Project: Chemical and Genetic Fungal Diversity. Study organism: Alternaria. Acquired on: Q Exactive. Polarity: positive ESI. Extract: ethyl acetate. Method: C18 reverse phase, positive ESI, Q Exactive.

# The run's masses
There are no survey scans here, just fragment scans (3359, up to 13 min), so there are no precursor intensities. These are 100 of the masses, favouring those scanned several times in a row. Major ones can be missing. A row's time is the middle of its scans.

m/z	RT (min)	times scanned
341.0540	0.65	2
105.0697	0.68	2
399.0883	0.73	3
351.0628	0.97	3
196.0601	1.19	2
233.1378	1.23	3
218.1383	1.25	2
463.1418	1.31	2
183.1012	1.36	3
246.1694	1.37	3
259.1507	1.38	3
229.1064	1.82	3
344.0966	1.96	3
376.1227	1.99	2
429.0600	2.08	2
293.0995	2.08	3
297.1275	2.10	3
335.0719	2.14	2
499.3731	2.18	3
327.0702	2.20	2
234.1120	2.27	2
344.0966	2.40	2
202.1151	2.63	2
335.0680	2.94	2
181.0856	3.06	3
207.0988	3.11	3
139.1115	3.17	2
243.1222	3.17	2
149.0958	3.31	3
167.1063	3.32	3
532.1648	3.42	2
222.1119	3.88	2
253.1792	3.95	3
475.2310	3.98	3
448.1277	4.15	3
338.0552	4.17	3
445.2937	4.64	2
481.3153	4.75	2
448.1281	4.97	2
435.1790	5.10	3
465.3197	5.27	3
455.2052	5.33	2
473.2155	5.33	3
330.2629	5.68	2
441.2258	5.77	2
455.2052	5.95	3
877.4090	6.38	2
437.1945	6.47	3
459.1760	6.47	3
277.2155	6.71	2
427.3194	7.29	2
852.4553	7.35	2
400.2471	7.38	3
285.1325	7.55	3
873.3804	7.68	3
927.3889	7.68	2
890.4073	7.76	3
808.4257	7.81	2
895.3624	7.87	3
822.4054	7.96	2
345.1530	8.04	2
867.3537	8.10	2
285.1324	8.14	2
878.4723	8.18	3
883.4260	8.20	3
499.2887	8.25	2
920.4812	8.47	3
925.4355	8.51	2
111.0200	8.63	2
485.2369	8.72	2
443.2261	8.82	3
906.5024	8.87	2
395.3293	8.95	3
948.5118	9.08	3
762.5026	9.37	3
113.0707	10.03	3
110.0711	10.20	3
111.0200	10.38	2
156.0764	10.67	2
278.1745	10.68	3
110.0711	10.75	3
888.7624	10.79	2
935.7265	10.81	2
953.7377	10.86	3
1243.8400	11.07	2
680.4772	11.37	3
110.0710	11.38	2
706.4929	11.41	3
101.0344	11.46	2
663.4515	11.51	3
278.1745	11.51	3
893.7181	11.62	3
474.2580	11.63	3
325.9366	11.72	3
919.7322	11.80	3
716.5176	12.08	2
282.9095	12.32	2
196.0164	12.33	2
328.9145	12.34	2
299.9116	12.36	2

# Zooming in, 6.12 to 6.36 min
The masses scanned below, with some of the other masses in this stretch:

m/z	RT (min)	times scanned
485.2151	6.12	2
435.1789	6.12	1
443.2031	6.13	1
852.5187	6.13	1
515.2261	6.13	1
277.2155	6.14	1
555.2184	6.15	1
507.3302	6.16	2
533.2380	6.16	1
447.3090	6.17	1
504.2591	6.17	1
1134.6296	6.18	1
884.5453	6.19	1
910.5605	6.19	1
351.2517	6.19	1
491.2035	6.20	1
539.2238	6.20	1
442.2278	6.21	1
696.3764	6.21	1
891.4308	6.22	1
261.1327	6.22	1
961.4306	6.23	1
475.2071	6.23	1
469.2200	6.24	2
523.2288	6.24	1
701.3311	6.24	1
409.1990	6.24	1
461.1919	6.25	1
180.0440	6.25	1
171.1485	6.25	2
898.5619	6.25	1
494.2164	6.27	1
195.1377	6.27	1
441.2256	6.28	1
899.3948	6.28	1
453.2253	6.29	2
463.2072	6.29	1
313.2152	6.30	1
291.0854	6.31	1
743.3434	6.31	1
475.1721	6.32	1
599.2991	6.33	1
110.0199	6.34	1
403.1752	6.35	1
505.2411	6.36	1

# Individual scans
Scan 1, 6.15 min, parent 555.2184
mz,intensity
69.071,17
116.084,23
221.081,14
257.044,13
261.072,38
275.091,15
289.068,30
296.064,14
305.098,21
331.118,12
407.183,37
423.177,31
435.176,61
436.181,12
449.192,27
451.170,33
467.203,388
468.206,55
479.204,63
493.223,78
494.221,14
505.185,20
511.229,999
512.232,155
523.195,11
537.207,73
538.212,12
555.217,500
Likely formula C28H36O10 ([M+Na]+, ion C28H36NaO10+).
Peak formulas, by exact mass:
- m/z 435.176 C24H28NaO6+ (loss of C4H8O4)
- m/z 467.203 C25H32NaO7+ (loss of C3H4O3)
- m/z 511.229 C27H36NaO8+ (loss of CO2)
- m/z 537.207 C28H34NaO9+ (loss of H2O)
- m/z 555.217 C28H36NaO10+ (precursor)

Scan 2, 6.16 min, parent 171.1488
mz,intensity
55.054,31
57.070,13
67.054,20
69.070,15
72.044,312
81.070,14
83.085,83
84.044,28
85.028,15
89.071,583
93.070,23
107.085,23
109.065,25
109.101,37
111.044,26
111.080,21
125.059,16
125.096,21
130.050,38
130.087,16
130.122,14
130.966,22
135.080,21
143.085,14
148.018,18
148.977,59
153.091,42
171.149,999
[M+H]+ of C9H18N2O; best candidate, uncertain: 3-Cyclohexyl-1,1-dimethylurea, CN(C)C(=O)NC1CCCCC1.
Candidates for C9H18N2O [M+H]+, with the chance of each:
- 3-Cyclohexyl-1,1-dimethylurea, CN(C)C(=O)NC1CCCCC1 0.63
- none of these 0.37
Peak formulas, by exact mass:
- m/z 55.054 C4H7+ (loss of C5H12N2O)
- m/z 72.044 C3H6NO+ (loss of C6H13N)
- m/z 83.085 C6H11+ (loss of C3H8N2O)
- m/z 84.044 C4H6NO+ (loss of C5H13N)
- m/z 89.071 C3H9N2O+ (loss of C6H10)
- m/z 109.101 C8H13+ (loss of CH6N2O)
- m/z 171.149 C9H19N2O+ (precursor)

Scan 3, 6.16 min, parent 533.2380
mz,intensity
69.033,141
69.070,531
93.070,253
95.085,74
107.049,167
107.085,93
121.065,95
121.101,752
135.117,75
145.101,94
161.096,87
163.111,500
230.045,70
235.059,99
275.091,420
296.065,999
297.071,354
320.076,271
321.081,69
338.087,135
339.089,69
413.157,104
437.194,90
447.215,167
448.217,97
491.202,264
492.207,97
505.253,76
Appears at about the same time as scan 1, and the two masses fit one molecule, C28H36O10, as [M+Na]+ there and [M+H]+ here. Going by this scan only: By mass alone: 163.111 C11H15O+, 145.101 C11H13+, 135.117 C10H15+, 121.101 C9H13+, 121.065 C8H9O+, 107.085 C8H11+, 107.049 C7H7O+, 95.085 C7H11+, 93.070 C7H9+, 69.070 C5H9+, 69.033 C4H5O+. No formula scored well. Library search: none.

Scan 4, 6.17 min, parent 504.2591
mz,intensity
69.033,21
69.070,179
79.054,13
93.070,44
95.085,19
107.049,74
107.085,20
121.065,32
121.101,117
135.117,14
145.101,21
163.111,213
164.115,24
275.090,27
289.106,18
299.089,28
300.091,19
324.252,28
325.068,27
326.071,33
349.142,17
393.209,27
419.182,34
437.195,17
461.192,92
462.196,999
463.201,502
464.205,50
Tentative composition C27H38NO8+. This ion alone may not settle the call. Some main peaks are unassigned, so the spectrum may be mixed.

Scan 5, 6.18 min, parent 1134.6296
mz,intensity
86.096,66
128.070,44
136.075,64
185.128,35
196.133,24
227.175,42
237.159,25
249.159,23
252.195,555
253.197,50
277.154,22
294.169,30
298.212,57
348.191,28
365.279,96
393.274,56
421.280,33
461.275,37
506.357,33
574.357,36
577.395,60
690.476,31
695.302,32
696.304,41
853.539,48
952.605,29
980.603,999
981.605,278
By mass alone: 136.075 C8H10NO+, 86.096 C5H12N+. No formula scored well. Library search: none.

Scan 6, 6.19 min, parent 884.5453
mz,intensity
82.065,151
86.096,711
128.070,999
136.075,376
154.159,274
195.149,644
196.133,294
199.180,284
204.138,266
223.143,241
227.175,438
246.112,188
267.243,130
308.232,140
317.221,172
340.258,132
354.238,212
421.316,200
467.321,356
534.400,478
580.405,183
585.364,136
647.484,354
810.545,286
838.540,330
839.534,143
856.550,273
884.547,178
Neutral losses: CO to 856.550, CH2O2 to 838.540, C2H2O3 to 810.545. By mass alone: 154.159 C10H20N+, 136.075 C8H10NO+, 128.070 C6H10NO2+, 86.096 C5H12N+, 82.065 C5H8N+. Possible markers: 136.075 (tyrosine immonium), 86.096 (leucine or isoleucine immonium). No formula scored well. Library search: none.

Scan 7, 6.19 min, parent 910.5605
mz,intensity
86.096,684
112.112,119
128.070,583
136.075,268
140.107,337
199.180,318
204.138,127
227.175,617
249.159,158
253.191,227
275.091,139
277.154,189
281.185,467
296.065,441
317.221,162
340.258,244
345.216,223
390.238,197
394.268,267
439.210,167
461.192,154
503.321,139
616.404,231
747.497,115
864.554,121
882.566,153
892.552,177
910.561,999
Neutral losses: H2O to 892.552, CO to 882.566, CH2O2 to 864.554. By mass alone: 140.107 C8H14NO+, 136.075 C8H10NO+, 128.070 C6H10NO2+, 112.112 C7H14N+, 86.096 C5H12N+. Possible markers: 136.075 (tyrosine immonium), 86.096 (leucine or isoleucine immonium). No formula scored well. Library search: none.

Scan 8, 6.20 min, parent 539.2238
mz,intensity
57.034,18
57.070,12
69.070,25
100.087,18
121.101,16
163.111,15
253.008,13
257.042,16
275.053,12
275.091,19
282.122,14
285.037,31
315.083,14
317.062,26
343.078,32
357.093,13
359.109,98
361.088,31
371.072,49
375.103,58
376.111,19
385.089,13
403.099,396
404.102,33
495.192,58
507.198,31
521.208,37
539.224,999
By mass alone: 69.070 C5H9+. Ranked ion formulas (unconfirmed): C28H36NaO9+ 0.26. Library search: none.

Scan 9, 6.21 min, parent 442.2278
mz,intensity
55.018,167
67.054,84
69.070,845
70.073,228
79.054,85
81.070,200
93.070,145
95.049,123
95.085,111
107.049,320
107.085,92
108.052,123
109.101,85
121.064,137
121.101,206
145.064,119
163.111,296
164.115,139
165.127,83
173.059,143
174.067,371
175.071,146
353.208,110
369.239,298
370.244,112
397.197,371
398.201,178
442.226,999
By mass alone: 165.127 C11H17O+, 163.111 C11H15O+, 121.101 C9H13+, 121.064 C8H9O+, 109.101 C8H13+, 107.085 C8H11+, 107.049 C7H7O+, 95.085 C7H11+, 95.049 C6H7O+, 93.070 C7H9+, 81.070 C6H9+, 79.054 C6H7+, 69.070 C5H9+, 67.054 C5H7+, 55.018 C3H3O+. No formula scored well. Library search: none.

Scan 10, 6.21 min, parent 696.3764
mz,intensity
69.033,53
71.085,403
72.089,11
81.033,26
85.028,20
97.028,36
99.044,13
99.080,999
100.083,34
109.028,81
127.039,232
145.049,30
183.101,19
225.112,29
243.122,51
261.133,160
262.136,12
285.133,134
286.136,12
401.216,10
Likely formula C32H54O15 ([M+NH4]+, ion C32H58NO15+).
Peak formulas, by exact mass:
- m/z 69.033 C4H5O+
- m/z 71.085 C5H11+
- m/z 99.080 C6H11O+
- m/z 109.028 C6H5O2+
- m/z 127.039 C6H7O3+
- m/z 243.122 C12H19O5+
- m/z 261.133 C12H21O6+
- m/z 285.133 C14H21O6+

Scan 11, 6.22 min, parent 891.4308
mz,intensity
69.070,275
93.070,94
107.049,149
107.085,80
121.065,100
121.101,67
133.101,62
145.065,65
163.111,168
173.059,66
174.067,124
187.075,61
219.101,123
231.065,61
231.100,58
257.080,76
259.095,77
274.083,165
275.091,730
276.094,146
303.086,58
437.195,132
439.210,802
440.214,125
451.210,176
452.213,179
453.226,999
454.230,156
Tentative composition C44H68NaO17+. This ion alone may not settle the call.
Peak formulas, by exact mass:
- m/z 69.070 C5H9+
- m/z 93.070 C7H9+
- m/z 107.049 C7H7O+
- m/z 107.085 C8H11+
- m/z 121.065 C8H9O+
- m/z 121.101 C9H13+
- m/z 133.101 C10H13+
- m/z 145.065 C10H9O+
- m/z 163.111 C11H15O+
- m/z 173.059 C11H9O2+
- m/z 174.067 C11H10O2+•
- m/z 187.075 C12H11O2+
- m/z 219.101 C13H15O3+
- m/z 231.065 C13H11O4+
- m/z 231.100 C14H15O3+
- m/z 257.080 C15H13O4+
- m/z 259.095 C15H15O4+
- m/z 274.083 C15H14O5+•
- m/z 275.091 C15H15O5+
- m/z 303.086 C16H15O6+
- m/z 437.195 C26H29O6+
- m/z 439.210 C26H31O6+
- m/z 451.210 C27H31O6+
- m/z 452.213 C34H28O+•
- m/z 453.226 C27H33O6+

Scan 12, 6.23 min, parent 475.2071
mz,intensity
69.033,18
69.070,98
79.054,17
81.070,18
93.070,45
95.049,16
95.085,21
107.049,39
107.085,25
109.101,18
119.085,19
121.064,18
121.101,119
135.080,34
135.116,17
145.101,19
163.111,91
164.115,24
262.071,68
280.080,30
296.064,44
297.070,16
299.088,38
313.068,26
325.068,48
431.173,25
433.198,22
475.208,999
Tentative composition C27H32NaO6+. This ion alone may not settle the call.
Peak formulas, by exact mass:
- m/z 69.033 C4H5O+
- m/z 69.070 C5H9+
- m/z 79.054 C6H7+
- m/z 81.070 C6H9+
- m/z 93.070 C7H9+
- m/z 95.049 C6H7O+
- m/z 95.085 C7H11+
- m/z 107.049 C7H7O+
- m/z 107.085 C8H11+
- m/z 109.101 C8H13+
- m/z 119.085 C9H11+
- m/z 121.064 C8H9O+
- m/z 121.101 C9H13+
- m/z 135.080 C9H11O+
- m/z 135.116 C10H15+
- m/z 145.101 C11H13+
- m/z 163.111 C11H15O+
- m/z 296.064 C15H13NaO5+•
- m/z 299.088 C15H16NaO5+ (loss of C12H16O)
- m/z 313.068 C15H14NaO6+ (loss of C12H18)
- m/z 325.068 C16H14NaO6+ (loss of C11H18)
- m/z 433.198 C25H30NaO5+ (loss of C2H2O)
- m/z 475.208 C27H32NaO6+ (precursor)

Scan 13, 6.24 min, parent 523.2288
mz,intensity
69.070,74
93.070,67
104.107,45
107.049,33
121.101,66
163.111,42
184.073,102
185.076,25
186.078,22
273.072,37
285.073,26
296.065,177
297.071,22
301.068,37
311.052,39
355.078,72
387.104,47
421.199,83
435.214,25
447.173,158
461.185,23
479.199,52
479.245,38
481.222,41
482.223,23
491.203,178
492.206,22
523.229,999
Neutral losses: CH4O to 491.203. By mass alone: 163.111 C11H15O+, 121.101 C9H13+, 107.049 C7H7O+, 104.107 C5H14NO+, 93.070 C7H9+, 69.070 C5H9+. Possible markers: 104.107 (choline). No formula scored well. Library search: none.

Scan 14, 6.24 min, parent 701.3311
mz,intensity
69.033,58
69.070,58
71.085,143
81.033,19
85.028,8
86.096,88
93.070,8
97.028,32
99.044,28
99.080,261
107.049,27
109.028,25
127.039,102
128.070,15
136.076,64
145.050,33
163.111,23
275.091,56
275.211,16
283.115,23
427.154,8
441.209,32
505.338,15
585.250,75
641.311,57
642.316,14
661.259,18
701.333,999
Appears at about the same time as scan 10, and the two masses fit one molecule, C32H54O15, as [M+NH4]+ there and [M+Na]+ here. Without that clue: Neutral losses: C2H4O2 to 641.311. By mass alone: 163.111 C11H15O+, 145.050 C6H9O4+, 136.076 C8H10NO+, 128.070 C6H10NO2+, 127.039 C6H7O3+, 109.028 C6H5O2+, 107.049 C7H7O+, 99.080 C6H11O+, 99.044 C5H7O2+, 97.028 C5H5O2+, 86.096 C5H12N+, 81.033 C5H5O+, 71.085 C5H11+, 69.070 C5H9+, 69.033 C4H5O+. Possible markers: 136.076 (tyrosine immonium), 86.096 (leucine or isoleucine immonium). No formula scored well. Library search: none.

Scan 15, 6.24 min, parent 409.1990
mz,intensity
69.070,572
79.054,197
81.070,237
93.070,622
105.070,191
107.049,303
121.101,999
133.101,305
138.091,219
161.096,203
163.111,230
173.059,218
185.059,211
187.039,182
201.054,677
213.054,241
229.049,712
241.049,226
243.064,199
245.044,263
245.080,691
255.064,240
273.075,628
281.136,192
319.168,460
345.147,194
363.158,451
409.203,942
Neutral losses: C2H6O to 363.158. Ranked ion formulas (unconfirmed): C17H33N2O7S+ 0.60; C25H29O5+ 0.28. If C17H33N2O7S+: peaks explained: 363.158 C15H27N2O6S+, 345.147 C15H25N2O5S+, 319.168 C14H27N2O4S+, 273.075 C7H17N2O7S+, 255.064 C7H15N2O6S+, 245.080 C6H17N2O6S+, 245.044 C5H13N2O7S+, 243.064 C6H15N2O6S+, 241.049 C6H13N2O6S+, 229.049 C5H13N2O6S+, 173.059 C11H9O2+, 163.111 C11H15O+, 161.096 C11H13O+, 138.091 C8H12NO+, 133.101 C10H13+, 121.101 C9H13+, 107.049 C7H7O+, 105.070 C8H9+, 93.070 C7H9+, 81.070 C6H9+, 79.054 C6H7+, 69.070 C5H9+. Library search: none.

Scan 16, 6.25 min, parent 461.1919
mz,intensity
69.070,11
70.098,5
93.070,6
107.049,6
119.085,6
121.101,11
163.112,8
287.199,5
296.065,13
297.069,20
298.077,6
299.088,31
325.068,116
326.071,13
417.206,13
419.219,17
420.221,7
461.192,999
Tentative composition C26H30NaO6+. A better scan would help confirm this.
Peak formulas, by exact mass:
- m/z 69.070 C5H9+
- m/z 93.070 C7H9+
- m/z 107.049 C7H7O+
- m/z 119.085 C9H11+
- m/z 121.101 C9H13+
- m/z 163.112 C11H15O+
- m/z 287.199 C19H27O2+ (loss of C7H3NaO4)
- m/z 296.065 C15H13NaO5+•
- m/z 299.088 C15H16NaO5+ (loss of C11H14O)
- m/z 325.068 C16H14NaO6+ (loss of C10H16)
- m/z 461.192 C26H30NaO6+ (precursor)

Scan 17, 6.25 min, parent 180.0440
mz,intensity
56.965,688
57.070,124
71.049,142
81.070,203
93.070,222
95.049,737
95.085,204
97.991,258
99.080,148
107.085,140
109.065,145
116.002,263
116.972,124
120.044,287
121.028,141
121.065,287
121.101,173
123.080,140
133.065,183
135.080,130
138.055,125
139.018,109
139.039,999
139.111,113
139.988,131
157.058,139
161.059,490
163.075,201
By mass alone: 99.080 C6H11O+, 71.049 C4H7O+, 57.070 C4H9+. No formula scored well. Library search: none.

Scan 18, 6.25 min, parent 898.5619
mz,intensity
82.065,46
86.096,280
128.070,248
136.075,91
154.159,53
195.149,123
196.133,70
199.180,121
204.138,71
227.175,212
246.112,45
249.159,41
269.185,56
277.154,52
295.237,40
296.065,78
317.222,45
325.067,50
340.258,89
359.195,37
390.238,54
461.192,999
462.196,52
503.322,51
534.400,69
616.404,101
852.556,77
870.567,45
By mass alone: 154.159 C10H20N+, 136.075 C8H10NO+, 128.070 C6H10NO2+, 86.096 C5H12N+. Possible markers: 86.096 (leucine or isoleucine immonium). No formula scored well. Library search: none.

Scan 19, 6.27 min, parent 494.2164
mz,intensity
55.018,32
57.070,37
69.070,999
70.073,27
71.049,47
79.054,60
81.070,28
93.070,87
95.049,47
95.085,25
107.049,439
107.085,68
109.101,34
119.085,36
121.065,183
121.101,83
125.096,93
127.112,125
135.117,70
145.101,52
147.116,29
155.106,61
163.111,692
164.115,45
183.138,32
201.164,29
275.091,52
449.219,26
Ranked ion formulas (unconfirmed): C28H32NO7+ 0.84. If C28H32NO7+: fragment formulas: 275.091 C15H15O5+, 163.111 C11H15O+, 155.106 C9H15O2+, 145.101 C11H13+, 135.117 C10H15+, 127.112 C8H15O+, 125.096 C8H13O+, 121.101 C9H13+, 121.065 C8H9O+, 107.085 C8H11+, 107.049 C7H7O+, 95.049 C6H7O+, 93.070 C7H9+, 79.054 C6H7+, 71.049 C4H7O+, 69.070 C5H9+. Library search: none.

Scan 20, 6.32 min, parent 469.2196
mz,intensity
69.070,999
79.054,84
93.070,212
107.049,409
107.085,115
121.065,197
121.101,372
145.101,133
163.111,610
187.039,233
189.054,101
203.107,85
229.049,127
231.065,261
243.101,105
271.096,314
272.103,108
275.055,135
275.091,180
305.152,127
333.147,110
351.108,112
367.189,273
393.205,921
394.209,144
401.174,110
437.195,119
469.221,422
Composition C27H33O7+; not identified further.
Peak formulas, by exact mass:
- m/z 69.070 C5H9+
- m/z 79.054 C6H7+
- m/z 93.070 C7H9+
- m/z 107.049 C7H7O+
- m/z 107.085 C8H11+
- m/z 121.065 C8H9O+
- m/z 121.101 C9H13+
- m/z 145.101 C11H13+
- m/z 163.111 C11H15O+
- m/z 187.039 C11H7O3+
- m/z 189.054 C11H9O3+
- m/z 203.107 C13H15O2+
- m/z 229.049 C13H9O4+
- m/z 231.065 C13H11O4+
- m/z 243.101 C15H15O3+
- m/z 271.096 C16H15O4+ (loss of C11H18O3)
- m/z 272.103 C16H16O4+•
- m/z 275.055 C14H11O6+ (loss of C13H22O)
- m/z 275.091 C15H15O5+ (loss of C12H18O2)
- m/z 305.152 C21H21O2+ (loss of C6H12O5)
- m/z 333.147 C22H21O3+ (loss of C5H12O4)
- m/z 367.189 C23H27O4+ (loss of C4H6O3)
- m/z 393.205 C25H29O4+ (loss of C2H4O3)
- m/z 401.174 C26H25O4+
- m/z 437.195 C26H29O6+ (loss of CH4O)
- m/z 469.221 C27H33O7+ (precursor)

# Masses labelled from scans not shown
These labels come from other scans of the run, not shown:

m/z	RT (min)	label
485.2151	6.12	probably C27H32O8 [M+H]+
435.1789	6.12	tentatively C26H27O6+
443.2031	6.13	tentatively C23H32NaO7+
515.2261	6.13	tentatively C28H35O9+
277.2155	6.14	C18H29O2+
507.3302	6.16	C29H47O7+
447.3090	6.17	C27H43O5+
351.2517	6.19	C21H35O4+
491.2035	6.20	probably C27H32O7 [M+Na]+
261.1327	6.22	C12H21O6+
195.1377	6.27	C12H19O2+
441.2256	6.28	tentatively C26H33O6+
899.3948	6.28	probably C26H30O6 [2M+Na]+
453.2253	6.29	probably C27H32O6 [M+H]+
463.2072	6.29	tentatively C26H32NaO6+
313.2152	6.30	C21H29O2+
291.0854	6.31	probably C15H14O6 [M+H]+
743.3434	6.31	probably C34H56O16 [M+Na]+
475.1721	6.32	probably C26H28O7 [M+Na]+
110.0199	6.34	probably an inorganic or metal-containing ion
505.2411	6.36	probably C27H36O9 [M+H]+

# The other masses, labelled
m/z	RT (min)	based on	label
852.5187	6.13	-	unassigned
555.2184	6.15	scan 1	probably C28H36O10 [M+Na]+
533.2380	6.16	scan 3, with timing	probably [M+H]+ of the molecule that gives 555.2184 (C28H36O10)
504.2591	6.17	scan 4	tentatively C27H38NO8+ (the spectrum may be mixed)
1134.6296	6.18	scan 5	unassigned
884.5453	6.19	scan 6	unassigned
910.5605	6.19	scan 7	unassigned
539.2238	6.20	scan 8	unassigned
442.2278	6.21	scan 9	unassigned
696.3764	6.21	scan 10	probably C32H54O15 [M+NH4]+
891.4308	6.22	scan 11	tentatively C44H68NaO17+
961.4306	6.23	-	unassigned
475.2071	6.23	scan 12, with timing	probably [M+Na]+ of the molecule that gives 453.2253 (C27H32O6)
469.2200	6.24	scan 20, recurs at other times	C27H33O7+ (perhaps background, or a peak's tail)
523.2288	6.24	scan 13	unassigned
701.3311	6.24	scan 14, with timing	probably [M+Na]+ of the molecule that gives 696.3764 (C32H54O15)
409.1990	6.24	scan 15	unassigned
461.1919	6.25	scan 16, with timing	probably [M+Na]+ of the molecule that gives 899.3948 (C26H30O6)
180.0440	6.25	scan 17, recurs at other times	unassigned (perhaps background, or a peak's tail)
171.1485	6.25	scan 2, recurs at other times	tentatively 3-Cyclohexyl-1,1-dimethylurea, C9H18N2O [M+H]+ (perhaps background, or a peak's tail)
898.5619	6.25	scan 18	unassigned
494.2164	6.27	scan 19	unassigned
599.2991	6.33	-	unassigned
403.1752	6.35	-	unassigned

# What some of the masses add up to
- At 6.15 min, 2 masses probably come from one molecule, C28H36O10: 555.2184 [M+Na]+ and 533.2380 [M+H]+.
- At 6.21 min, 2 masses probably come from one molecule, C32H54O15: 696.3764 [M+NH4]+ and 701.3311 [M+Na]+.
- At 6.28 min, 2 masses probably come from one molecule, C26H30O6: 899.3948 [2M+Na]+ and 461.1919 [M+Na]+.
- At 6.29 min, 2 masses probably come from one molecule, C27H32O6: 453.2253 [M+H]+ and 475.2071 [M+Na]+.